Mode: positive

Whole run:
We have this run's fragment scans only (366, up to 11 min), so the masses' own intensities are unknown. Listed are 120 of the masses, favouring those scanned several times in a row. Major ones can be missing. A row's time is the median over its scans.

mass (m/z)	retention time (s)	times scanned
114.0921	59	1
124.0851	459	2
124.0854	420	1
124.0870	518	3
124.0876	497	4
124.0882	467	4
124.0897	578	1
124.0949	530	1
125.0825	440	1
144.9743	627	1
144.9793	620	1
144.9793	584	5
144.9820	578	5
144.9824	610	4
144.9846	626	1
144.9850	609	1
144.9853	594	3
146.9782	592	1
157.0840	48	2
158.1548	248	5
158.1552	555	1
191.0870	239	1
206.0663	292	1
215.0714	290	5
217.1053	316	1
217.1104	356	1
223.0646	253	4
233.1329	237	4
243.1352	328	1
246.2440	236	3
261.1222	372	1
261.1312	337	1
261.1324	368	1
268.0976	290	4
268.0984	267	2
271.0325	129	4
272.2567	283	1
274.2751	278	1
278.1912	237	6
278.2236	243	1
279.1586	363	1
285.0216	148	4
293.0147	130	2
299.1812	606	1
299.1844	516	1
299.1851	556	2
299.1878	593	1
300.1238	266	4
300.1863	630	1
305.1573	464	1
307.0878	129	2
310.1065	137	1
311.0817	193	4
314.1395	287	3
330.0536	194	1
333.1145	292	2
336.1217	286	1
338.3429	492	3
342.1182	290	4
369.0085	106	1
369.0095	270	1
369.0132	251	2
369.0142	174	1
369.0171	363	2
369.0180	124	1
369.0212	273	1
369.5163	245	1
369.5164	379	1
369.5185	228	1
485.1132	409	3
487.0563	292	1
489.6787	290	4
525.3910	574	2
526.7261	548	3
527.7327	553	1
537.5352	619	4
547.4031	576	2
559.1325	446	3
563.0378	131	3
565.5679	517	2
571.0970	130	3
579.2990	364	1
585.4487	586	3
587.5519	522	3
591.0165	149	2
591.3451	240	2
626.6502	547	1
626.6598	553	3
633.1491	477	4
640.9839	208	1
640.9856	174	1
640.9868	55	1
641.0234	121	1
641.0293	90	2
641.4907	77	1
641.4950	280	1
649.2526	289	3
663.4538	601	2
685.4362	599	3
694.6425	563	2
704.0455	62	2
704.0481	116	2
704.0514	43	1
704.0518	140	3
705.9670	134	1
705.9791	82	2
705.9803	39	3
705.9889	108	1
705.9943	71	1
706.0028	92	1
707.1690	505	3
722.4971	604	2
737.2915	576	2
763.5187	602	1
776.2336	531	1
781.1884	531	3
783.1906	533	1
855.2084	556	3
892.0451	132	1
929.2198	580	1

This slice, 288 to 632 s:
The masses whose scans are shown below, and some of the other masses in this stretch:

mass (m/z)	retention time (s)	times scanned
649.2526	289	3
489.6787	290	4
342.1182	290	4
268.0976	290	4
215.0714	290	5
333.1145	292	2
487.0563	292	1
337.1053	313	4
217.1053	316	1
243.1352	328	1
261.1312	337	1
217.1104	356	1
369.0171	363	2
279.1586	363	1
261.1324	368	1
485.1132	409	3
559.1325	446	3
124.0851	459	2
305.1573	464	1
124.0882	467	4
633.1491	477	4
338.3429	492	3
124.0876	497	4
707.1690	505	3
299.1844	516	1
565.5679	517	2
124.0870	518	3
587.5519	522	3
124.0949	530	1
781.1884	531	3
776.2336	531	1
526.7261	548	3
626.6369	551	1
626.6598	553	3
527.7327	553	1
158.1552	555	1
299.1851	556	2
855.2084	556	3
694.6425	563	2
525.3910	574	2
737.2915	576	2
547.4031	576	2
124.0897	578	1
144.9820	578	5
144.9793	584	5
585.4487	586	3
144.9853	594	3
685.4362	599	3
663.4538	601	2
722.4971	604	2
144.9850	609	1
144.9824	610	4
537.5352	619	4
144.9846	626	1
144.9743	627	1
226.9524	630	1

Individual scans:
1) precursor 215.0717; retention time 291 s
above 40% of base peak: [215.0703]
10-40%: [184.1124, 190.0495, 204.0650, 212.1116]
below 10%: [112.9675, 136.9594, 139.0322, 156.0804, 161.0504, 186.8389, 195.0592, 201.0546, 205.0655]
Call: No annotation.

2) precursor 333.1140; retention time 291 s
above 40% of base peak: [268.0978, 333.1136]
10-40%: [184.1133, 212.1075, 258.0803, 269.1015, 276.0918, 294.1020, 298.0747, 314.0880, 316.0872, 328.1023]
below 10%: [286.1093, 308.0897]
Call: Reads as metal adduct ion. Estimated probability 0.62.

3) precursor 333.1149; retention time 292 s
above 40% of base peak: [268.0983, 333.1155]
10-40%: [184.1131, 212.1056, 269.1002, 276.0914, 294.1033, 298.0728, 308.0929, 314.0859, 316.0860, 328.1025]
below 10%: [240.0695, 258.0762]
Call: Reads as metal adduct ion. Estimated probability 0.62.

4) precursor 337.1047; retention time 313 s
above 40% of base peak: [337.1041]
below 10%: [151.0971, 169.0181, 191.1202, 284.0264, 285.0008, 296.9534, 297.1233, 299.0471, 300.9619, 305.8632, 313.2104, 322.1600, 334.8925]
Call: Ion formula probably C18H18NaO5+. This scan alone may not settle the call.

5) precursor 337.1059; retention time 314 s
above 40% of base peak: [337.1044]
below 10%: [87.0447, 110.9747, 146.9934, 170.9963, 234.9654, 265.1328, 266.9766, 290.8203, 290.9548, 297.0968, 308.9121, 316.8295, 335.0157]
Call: Ion formula probably C18H18NaO5+. This scan alone may not settle the call.

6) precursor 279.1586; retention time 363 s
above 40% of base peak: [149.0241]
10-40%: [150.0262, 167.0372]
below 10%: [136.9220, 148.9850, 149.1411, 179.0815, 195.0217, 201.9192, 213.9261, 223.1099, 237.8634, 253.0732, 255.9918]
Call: Likely formula C16H22O4 ([M+H]+, ion C16H23O4+).

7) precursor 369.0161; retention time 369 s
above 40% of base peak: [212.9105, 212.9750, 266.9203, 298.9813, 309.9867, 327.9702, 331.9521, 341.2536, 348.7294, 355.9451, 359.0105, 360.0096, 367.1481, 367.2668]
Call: Reads as inorganic or metal-containing ion. Estimated probability 0.65.

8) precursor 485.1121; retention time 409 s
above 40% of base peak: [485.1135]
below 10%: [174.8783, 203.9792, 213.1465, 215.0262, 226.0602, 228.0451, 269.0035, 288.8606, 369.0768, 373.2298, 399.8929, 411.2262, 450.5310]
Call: The ion is C23H21F3N2NaO3S+. This ion alone may not settle the call.

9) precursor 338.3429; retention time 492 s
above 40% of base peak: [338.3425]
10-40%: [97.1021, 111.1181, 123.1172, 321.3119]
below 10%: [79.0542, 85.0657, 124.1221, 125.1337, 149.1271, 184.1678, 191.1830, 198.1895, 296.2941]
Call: The ion is C22H44NO+. This scan alone may not settle the call.

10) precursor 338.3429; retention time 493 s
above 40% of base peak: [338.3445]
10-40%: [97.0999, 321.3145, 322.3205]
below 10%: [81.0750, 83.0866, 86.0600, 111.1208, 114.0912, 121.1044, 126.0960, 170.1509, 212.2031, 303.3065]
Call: Losses from the precursor: H2O + NH3 to 303.3065.

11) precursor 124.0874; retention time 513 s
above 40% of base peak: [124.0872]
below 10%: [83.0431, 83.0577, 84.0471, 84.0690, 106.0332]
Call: Ion formula probably C6H10N3+. This scan alone may not settle the call.

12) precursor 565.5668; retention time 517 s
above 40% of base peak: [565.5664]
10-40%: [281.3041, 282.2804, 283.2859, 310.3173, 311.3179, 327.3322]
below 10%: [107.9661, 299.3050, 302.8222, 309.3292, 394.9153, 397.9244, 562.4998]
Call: The ion is C36H73N2O2+. This scan alone may not settle the call.

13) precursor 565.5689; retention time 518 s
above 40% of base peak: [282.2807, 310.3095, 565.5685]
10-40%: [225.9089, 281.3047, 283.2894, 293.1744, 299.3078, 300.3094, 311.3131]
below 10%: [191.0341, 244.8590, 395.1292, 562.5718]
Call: Ion formula probably C36H73N2O2+. This scan alone may not settle the call.

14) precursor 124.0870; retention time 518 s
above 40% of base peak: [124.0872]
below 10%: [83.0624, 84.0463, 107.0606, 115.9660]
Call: The ion is C6H10N3+.

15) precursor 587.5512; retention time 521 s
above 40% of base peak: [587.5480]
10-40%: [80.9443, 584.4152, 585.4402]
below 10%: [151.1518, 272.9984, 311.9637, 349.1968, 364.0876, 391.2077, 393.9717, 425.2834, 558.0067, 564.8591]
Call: Ion formula probably C36H72N2NaO2+. This ion alone may not settle the call.

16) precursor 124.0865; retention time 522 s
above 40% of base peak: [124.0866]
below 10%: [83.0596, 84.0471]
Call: The ion is C6H10N3+. This scan alone may not settle the call.

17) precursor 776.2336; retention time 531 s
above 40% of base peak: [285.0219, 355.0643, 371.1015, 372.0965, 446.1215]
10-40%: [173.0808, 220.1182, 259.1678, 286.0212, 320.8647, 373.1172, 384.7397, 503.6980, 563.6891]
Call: Reads as siloxane background ion. This scan alone may not settle the call. Estimated probability 0.93.

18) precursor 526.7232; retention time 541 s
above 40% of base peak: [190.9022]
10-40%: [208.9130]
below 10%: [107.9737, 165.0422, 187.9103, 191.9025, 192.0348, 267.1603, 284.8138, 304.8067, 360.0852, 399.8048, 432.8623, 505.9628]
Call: Reads as inorganic or metal-containing ion. Estimated probability 0.80.

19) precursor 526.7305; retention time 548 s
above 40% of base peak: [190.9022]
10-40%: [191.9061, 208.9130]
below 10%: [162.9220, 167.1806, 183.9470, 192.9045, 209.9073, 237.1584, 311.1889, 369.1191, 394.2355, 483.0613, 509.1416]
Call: Reads as inorganic or metal-containing ion. Estimated probability 0.80.

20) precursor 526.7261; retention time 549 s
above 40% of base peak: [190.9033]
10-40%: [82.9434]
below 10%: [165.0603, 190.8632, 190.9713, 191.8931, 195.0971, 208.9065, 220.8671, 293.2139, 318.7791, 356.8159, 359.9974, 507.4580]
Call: Reads as inorganic or metal-containing ion. Estimated probability 0.65.

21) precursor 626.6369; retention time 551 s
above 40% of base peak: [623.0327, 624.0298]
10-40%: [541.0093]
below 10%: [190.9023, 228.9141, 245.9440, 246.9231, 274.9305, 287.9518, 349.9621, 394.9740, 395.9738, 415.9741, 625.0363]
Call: Reads as inorganic or metal-containing ion. Estimated probability 0.65.

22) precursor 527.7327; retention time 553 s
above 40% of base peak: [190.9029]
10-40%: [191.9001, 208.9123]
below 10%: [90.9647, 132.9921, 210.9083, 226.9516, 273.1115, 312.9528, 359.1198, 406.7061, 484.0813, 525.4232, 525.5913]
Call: Reads as inorganic or metal-containing ion. Estimated probability 0.65.

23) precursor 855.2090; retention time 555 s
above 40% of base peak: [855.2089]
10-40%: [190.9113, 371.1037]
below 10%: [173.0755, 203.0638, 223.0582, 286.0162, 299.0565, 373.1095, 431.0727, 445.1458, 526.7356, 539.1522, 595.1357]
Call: Ion formula probably C42H40NaO18+.

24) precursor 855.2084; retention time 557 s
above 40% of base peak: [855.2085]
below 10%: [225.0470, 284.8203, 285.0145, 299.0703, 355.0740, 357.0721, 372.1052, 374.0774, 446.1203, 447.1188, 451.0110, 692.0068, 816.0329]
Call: Ion formula probably C42H40NaO18+. This scan alone may not settle the call. Estimated probability 0.78.
Assigned peaks: 299.0703 C20H11O3+ | 357.0721 C20H14NaO5+ | 372.1052 C16H20O10+• | 374.0774 C22H14O6+• | 446.1203 C22H22O10+• | 447.1188 C27H20NaO5+ | 451.0110 C16H12NaO14+ | 855.2085 C42H40NaO18+ precursor

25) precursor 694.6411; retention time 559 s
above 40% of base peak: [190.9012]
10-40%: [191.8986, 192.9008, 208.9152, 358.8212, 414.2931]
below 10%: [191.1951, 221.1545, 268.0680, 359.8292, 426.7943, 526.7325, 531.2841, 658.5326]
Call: Reads as inorganic or metal-containing ion. Estimated probability 0.65.

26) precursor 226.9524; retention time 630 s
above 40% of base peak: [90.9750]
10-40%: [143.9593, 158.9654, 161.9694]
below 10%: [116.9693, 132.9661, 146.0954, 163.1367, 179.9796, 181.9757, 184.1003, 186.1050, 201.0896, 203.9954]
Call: Reads as salt cluster ion. Estimated probability 0.97.

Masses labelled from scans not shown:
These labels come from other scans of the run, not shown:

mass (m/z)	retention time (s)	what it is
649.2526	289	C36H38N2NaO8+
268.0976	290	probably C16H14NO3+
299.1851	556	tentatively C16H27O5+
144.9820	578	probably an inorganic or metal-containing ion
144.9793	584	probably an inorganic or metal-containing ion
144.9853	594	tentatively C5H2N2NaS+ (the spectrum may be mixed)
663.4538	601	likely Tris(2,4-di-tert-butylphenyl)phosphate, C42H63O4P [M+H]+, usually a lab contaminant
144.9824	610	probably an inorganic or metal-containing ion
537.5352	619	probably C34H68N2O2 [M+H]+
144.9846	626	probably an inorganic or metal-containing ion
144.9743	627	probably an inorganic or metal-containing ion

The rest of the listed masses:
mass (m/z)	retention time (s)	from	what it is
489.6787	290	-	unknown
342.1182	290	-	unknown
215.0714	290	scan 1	unknown
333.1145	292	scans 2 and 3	probably a metal adduct ion
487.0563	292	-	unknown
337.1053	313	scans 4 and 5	tentatively C18H18NaO5+
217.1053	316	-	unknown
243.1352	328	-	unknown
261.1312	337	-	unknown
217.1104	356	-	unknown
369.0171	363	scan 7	probably an inorganic or metal-containing ion
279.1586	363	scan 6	probably C16H22O4 [M+H]+
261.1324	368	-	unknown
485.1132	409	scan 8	probably C23H21F3N2NaO3S+
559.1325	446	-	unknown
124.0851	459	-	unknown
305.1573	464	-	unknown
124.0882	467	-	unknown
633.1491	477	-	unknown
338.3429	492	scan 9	probably C22H44NO+
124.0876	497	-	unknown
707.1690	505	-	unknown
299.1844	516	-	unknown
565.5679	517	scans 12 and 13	probably C36H73N2O2+
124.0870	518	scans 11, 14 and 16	tentatively C6H10N3+
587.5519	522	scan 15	tentatively C36H72N2NaO2+
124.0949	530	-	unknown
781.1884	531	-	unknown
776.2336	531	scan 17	probably a siloxane background ion
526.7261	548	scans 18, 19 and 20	probably an inorganic or metal-containing ion
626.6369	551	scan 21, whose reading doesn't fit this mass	unknown
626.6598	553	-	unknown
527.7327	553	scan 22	probably an inorganic or metal-containing ion
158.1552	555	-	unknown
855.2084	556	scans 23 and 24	tentatively C42H40NaO18+
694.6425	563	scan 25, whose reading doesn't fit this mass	unknown
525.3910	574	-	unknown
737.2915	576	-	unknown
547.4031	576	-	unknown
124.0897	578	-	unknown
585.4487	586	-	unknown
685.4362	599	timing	probably [M+Na]+ of the molecule that gives 663.4538 (likely Tris(2,4-di-tert-butylphenyl)phosphate), usually a lab contaminant
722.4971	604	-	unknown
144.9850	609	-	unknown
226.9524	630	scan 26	probably a salt cluster ion

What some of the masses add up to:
- At 601 s, 2 masses probably come from one molecule, likely Tris(2,4-di-tert-butylphenyl)phosphate (C42H63O4P), usually a lab contaminant: 663.4538 [M+H]+ and 685.4362 [M+Na]+.